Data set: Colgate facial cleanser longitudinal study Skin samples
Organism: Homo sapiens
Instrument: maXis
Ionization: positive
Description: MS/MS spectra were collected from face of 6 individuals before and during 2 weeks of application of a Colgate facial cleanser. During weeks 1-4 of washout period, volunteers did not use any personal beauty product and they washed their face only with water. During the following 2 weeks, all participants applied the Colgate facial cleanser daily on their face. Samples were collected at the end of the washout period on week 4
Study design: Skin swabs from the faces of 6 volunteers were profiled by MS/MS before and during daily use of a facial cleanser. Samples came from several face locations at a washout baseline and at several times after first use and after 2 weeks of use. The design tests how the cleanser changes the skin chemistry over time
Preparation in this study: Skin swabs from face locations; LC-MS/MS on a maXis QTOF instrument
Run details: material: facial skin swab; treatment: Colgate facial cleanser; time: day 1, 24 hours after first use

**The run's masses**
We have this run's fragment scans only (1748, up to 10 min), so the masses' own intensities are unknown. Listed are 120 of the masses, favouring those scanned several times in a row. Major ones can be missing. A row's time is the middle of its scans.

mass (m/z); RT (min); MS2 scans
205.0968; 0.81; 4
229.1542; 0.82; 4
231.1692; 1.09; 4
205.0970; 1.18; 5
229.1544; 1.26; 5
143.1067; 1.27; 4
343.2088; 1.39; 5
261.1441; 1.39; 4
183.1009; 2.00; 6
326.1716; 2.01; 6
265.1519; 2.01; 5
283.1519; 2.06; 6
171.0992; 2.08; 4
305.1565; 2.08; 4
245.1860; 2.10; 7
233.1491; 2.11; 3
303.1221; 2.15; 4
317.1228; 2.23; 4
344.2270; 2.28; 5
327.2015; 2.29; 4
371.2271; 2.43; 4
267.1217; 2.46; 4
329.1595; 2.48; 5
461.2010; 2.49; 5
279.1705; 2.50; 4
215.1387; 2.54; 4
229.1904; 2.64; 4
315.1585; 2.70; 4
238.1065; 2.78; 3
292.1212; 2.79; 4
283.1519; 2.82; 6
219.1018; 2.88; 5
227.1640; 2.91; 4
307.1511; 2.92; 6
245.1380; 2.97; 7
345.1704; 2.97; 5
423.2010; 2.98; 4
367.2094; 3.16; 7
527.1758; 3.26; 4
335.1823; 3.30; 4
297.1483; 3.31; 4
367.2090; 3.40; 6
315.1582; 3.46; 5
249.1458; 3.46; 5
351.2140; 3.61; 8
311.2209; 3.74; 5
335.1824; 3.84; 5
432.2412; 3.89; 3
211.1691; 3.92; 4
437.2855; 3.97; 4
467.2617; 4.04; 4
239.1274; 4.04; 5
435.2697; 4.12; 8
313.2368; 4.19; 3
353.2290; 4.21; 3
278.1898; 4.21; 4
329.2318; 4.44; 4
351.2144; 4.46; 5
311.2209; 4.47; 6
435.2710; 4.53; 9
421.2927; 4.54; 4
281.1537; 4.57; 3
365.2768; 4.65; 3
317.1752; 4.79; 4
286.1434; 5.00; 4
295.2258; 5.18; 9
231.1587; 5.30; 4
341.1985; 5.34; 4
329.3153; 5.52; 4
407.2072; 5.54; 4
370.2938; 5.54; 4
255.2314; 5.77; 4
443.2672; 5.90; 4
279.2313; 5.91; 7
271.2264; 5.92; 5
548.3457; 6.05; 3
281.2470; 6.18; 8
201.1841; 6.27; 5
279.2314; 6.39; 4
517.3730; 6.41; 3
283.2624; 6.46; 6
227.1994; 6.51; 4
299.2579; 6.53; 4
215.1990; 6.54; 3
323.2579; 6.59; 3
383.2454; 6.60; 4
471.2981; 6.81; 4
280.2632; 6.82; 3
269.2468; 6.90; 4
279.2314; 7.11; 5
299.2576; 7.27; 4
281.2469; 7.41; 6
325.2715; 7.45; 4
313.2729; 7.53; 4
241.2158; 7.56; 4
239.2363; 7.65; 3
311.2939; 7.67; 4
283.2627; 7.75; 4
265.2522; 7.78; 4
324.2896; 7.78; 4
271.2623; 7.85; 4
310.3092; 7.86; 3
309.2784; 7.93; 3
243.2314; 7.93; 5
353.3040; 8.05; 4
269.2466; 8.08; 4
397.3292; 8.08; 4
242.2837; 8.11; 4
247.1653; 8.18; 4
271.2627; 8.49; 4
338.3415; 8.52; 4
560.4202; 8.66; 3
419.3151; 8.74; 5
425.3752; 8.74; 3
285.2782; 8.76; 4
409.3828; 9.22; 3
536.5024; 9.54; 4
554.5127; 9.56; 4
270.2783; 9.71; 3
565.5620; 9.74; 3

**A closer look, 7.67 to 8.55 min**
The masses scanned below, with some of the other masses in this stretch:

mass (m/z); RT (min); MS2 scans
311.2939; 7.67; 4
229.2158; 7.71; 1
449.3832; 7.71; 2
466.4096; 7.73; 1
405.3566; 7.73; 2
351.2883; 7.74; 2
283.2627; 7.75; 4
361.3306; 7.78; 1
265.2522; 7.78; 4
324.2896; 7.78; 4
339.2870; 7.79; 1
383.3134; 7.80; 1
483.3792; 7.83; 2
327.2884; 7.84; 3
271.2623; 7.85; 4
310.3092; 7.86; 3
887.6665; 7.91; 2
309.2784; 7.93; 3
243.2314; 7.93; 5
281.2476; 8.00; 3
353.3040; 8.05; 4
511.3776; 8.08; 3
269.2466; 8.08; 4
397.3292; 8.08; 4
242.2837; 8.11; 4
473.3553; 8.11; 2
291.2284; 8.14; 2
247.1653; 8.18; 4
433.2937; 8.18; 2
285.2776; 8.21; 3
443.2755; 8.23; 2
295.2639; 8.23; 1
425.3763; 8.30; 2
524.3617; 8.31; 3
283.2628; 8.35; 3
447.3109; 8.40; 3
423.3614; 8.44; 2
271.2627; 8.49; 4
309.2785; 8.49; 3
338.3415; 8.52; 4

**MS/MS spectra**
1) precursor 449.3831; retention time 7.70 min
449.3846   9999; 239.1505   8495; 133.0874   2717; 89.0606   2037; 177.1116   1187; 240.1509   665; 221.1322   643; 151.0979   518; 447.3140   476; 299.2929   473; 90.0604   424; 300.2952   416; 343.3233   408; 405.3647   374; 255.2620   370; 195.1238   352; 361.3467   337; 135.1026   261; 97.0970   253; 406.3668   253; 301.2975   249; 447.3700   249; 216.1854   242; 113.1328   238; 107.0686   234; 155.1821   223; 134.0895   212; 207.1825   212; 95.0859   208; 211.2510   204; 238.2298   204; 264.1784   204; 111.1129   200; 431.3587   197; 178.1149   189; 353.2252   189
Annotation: [M+H]+ of C25H52O6; a weak lead is CCCCCCCCCCCCCCCOCCOCCOCCOCCOCCO or something close to it. Confidence 0.55. Likely class: Organooxygen compounds.
Peaks: 449.3846 C25H53O6+ (precursor); 299.2929 C19H39O2+ (C6H14O4 lost); 239.1505 C10H23O6+; 195.1238 C8H19O5+

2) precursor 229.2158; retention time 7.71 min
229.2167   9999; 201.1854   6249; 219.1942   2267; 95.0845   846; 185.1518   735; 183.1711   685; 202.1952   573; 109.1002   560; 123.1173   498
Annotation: [M+H]+ of C14H28O2; a weak lead is Ethyl dodecanoate, CCCCCCCCCCCC(=O)OCC or something close to it. Confidence 0.61. Likely class: Fatty Acyls. This scan alone may not settle the call.
Peaks: 229.2167 C14H29O2+ (precursor); 201.1854 C12H25O2+ (C2H4 lost); 185.1518 C11H21O2+ (C3H8 lost); 123.1173 C9H15+; 109.1002 C8H13+; 95.0845 C7H11+

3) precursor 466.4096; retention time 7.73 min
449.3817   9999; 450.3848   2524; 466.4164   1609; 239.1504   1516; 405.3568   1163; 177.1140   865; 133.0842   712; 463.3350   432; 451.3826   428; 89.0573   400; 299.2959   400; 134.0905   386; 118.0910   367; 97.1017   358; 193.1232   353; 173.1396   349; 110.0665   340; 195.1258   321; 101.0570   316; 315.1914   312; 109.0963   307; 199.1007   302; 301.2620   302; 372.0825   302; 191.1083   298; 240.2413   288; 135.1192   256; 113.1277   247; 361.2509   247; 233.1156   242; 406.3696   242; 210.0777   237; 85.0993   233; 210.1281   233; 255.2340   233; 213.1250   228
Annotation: Appears at about the same time as scan 1, and the two masses fit one molecule, C25H52O6, as [M+H]+ there and [M+NH4]+ here. [M+NH4]+ of C25H52O6; a weak lead is CCCCCCCCCCCCCCCOCCOCCOCCOCCOCCO or something close to it. Confidence 0.55. Likely class: Organooxygen compounds.
Peaks: 449.3817 C25H53O6+ (NH3 lost); 405.3568 C23H49O5+ (C2H7NO lost)

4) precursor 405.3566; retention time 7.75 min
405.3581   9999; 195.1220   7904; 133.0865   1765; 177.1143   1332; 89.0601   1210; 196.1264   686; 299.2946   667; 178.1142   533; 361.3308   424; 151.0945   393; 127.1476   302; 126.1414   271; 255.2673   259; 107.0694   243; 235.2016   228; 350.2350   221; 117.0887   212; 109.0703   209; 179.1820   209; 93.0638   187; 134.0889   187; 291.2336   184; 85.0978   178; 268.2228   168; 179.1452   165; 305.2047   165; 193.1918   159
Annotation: [M+H]+ of C23H48O5; a weak lead is 2-[2-[2-(2-pentadecoxyethoxy)ethoxy]ethoxy]ethanol, CCCCCCCCCCCCCCCOCCOCCOCCOCCO or something close to it. Confidence 0.64. Likely class: Organooxygen compounds.
Peaks: 405.3581 C23H49O5+ (precursor); 361.3308 C21H45O4+ (C2H4O lost); 299.2946 C19H39O2+ (C4H10O3 lost); 195.1220 C8H19O5+

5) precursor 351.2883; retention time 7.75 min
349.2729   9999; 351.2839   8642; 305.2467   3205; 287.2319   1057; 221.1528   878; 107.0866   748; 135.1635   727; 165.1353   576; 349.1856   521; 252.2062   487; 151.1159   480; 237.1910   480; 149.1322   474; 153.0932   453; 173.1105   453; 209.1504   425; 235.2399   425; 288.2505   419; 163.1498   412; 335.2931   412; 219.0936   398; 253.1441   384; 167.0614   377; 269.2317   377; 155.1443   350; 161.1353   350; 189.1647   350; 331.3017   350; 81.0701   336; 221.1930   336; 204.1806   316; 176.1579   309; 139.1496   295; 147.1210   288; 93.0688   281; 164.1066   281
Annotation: Formula candidates: C22H39O3+ 0.94. Assuming C22H39O3+: fragment formulas: 305.2467 C20H33O2+, 235.2399 C17H31+, 221.1528 C14H21O2+, 149.1322 C11H17+, 107.0866 C8H11+. Neutral losses: C2H6O to 305.2467.

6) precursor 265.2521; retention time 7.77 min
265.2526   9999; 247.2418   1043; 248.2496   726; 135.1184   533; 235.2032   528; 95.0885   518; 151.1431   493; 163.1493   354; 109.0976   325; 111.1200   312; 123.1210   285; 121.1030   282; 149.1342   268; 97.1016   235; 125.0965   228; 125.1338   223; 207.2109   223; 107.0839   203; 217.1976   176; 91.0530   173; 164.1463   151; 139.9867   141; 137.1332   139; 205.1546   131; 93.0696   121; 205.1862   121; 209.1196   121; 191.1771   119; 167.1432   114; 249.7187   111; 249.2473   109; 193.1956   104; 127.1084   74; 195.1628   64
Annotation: Ion formula C18H33O+; adduct and structure open.

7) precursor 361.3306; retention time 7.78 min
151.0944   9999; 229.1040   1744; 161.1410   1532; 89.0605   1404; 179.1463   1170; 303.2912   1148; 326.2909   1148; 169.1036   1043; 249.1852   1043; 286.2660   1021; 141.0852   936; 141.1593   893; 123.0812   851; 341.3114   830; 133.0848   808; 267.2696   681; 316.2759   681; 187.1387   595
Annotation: Tentative composition C21H45O4+.

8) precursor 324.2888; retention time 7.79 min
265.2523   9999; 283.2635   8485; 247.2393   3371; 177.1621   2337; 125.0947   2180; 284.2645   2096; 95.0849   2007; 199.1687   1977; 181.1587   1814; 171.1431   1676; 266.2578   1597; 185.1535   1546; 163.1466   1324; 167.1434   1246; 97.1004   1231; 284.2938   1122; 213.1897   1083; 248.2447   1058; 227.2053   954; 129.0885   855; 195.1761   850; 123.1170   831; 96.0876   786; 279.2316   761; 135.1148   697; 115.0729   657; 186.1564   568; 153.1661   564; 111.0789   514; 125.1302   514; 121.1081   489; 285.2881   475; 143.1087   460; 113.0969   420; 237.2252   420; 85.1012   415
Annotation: Tentative composition C20H38NO2+. Confidence 0.64.
Peaks: 283.2635 C18H35O2+ (C2H3N lost); 279.2316 C18H31O2+ (C2H7N lost); 265.2523 C18H33O+ (C2H5NO lost); 199.1687 C12H23O2+ (C8H15N lost); 185.1535 C11H21O2+ (C9H17N lost); 181.1587 C12H21O+ (C8H17NO lost); 177.1621 C13H21+ (C7H17NO2 lost); 167.1434 C11H19O+ (C9H19NO lost); 163.1466 C12H19+ (C8H19NO2 lost); 125.0947 C8H13O+ (C12H25NO lost); 123.1170 C9H15+; 113.0969 C7H13O+; 111.0789 C7H11O+; 97.1004 C7H13+; 95.0849 C7H11+; 85.1012 C6H13+

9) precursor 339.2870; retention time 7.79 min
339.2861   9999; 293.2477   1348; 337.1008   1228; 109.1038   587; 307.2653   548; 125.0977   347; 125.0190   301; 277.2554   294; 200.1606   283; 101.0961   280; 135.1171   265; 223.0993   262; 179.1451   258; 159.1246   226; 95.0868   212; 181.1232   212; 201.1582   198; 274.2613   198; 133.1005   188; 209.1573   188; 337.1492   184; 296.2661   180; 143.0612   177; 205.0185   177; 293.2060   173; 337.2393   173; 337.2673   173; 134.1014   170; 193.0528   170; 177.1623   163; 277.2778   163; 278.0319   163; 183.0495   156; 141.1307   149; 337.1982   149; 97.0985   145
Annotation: Tentative composition C21H39O3+. This scan alone may not settle the call.

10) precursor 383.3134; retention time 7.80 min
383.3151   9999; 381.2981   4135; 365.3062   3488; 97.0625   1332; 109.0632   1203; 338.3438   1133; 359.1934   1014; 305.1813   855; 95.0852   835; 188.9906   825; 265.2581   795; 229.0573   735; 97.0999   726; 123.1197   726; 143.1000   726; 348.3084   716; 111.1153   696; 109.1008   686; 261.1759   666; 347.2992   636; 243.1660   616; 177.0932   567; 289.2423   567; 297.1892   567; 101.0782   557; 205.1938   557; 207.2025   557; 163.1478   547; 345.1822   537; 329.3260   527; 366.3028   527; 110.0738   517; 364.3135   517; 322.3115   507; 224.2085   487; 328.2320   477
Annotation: Tentative composition C23H43O4+. This scan alone may not settle the call.

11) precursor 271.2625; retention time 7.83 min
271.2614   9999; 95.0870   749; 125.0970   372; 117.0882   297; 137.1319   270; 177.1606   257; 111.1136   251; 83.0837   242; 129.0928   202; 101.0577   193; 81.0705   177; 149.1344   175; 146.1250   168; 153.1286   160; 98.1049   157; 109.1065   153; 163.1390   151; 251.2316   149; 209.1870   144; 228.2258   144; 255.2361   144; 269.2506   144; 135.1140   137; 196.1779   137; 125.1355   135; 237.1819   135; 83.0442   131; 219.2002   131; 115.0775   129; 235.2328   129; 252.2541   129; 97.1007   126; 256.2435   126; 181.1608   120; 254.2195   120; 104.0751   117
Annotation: Ion formula C17H35O2+; adduct and structure open.

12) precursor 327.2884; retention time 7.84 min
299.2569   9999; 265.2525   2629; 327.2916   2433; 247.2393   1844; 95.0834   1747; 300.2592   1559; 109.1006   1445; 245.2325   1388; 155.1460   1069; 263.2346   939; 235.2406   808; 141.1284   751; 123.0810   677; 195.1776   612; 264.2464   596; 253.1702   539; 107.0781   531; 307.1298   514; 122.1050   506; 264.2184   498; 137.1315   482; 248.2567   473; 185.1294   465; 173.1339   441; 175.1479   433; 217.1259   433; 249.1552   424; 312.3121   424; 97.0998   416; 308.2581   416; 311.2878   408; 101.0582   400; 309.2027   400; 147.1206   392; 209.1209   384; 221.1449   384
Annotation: Tentative composition C20H39O3+. Confidence 0.84.
Peaks: 327.2916 C20H39O3+ (precursor); 299.2569 C18H35O3+ (C2H4 lost); 265.2525 C18H33O+ (C2H6O2 lost); 263.2346 C18H31O+; 235.2406 C17H31+ (C3H8O3 lost); 175.1479 C13H19+; 141.1284 C9H17O+ (C11H22O2 lost); 137.1315 C10H17+ (C10H22O3 lost); 123.0810 C8H11O+; 109.1006 C8H13+; 97.0998 C7H13+

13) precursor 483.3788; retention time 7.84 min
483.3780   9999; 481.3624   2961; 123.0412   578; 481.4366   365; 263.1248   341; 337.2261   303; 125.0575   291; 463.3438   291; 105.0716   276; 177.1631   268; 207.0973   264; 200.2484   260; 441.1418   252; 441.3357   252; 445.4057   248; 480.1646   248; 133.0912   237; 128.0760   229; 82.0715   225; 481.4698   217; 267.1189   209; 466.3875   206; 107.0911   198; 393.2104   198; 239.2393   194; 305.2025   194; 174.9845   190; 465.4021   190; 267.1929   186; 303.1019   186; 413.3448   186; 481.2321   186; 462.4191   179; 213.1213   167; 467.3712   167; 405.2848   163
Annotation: Tentative composition C30H52NaO3+. This scan alone may not settle the call.

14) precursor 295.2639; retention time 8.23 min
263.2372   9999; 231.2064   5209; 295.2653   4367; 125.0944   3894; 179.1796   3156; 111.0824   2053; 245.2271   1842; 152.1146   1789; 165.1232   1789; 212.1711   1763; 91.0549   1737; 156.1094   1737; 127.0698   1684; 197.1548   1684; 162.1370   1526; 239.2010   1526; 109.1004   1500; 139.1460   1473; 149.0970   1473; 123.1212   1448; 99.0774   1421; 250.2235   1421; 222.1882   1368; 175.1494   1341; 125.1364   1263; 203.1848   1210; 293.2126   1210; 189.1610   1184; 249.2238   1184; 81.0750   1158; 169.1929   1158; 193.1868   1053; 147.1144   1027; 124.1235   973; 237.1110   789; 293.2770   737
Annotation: Tentative composition C19H35O2+. Some main peaks are unassigned, so the spectrum may be mixed.

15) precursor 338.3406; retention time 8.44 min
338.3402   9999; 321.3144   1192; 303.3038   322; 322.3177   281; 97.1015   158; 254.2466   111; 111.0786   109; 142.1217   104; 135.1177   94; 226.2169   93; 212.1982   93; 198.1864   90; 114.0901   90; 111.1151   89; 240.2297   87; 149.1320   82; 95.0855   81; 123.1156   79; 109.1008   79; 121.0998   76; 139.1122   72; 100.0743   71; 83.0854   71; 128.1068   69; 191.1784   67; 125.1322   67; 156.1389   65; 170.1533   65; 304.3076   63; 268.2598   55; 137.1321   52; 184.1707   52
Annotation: Ion formula C22H44NO+; adduct and structure open. Confidence 1.00. Likely class: Fatty Acyls.
Peaks: 338.3402 C22H44NO+ (precursor); 321.3144 C22H41O+ (NH3 lost); 303.3038 C22H39+ (H2O + NH3 lost); 254.2466 C16H32NO+ (C6H12 lost); 226.2169 C14H28NO+ (C8H16 lost); 198.1864 C12H24NO+ (C10H20 lost); 184.1707 C11H22NO+ (C11H22 lost); 170.1533 C10H20NO+ (C12H24 lost); 156.1389 C9H18NO+ (C13H26 lost); 149.1320 C11H17+; 142.1217 C8H16NO+ (C14H28 lost); 139.1122 C9H15O+ (C13H29N lost); 137.1321 C10H17+; 135.1177 C10H15+; 128.1068 C7H14NO+; 125.1322 C9H17+; 123.1156 C9H15+; 121.0998 C9H13+; 114.0901 C6H12NO+; 109.1008 C8H13+; 100.0743 C5H10NO+; 97.1015 C7H13+; 95.0855 C7H11+; 83.0854 C6H11+

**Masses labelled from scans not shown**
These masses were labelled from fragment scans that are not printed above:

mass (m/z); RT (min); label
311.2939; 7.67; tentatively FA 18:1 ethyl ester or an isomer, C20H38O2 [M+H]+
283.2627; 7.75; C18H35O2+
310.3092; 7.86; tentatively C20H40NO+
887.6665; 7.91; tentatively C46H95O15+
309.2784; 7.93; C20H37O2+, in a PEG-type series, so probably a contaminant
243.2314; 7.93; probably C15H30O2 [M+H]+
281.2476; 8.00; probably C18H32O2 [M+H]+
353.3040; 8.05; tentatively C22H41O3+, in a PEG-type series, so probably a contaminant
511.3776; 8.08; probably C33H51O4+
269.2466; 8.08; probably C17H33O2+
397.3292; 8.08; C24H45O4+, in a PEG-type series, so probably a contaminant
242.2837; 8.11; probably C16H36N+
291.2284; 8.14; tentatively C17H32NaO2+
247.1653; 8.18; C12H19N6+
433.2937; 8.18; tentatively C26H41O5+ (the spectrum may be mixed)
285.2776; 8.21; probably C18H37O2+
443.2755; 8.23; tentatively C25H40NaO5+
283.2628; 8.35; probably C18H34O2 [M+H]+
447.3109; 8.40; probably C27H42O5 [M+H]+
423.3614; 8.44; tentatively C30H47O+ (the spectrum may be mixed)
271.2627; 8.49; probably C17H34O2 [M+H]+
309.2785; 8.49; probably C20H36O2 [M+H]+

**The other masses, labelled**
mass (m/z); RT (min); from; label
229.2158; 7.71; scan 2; tentatively Ethyl dodecanoate or an isomer, C14H28O2 [M+H]+
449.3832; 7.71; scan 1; tentatively CCCCCCCCCCCCCCCOCCOCCOCCOCCOCCO or an isomer, C25H52O6 [M+H]+, usually a lab contaminant
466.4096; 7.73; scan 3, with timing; probably [M+NH4]+ of the molecule that gives 449.3832 (tentatively CCCCCCCCCCCCCCCOCCOCCOCCOCCOCCO or an isomer), usually a lab contaminant
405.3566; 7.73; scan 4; tentatively 2-[2-[2-(2-pentadecoxyethoxy)ethoxy]ethoxy]ethanol or an isomer, C23H48O5 [M+H]+, usually a lab contaminant
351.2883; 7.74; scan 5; not assigned
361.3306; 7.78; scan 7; tentatively C21H45O4+, in a PEG-type series, so probably a contaminant
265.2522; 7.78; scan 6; probably C18H33O+, in a PEG-type series, so probably a contaminant
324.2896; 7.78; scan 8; tentatively C20H38NO2+
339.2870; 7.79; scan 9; tentatively C21H39O3+
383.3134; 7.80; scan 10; tentatively C23H43O4+
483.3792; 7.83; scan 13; tentatively C30H52NaO3+
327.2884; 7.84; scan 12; tentatively C20H39O3+
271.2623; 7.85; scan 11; probably C17H35O2+
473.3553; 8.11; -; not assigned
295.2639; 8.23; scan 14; tentatively C19H35O2+ (the spectrum may be mixed)
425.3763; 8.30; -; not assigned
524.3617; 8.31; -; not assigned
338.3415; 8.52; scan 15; C22H44NO+

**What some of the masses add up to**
- At 7.71 min, 2 masses probably come from one molecule, tentatively CCCCCCCCCCCCCCCOCCOCCOCCOCCOCCO or an isomer (C25H52O6), usually a lab contaminant: 449.3832 [M+H]+ and 466.4096 [M+NH4]+.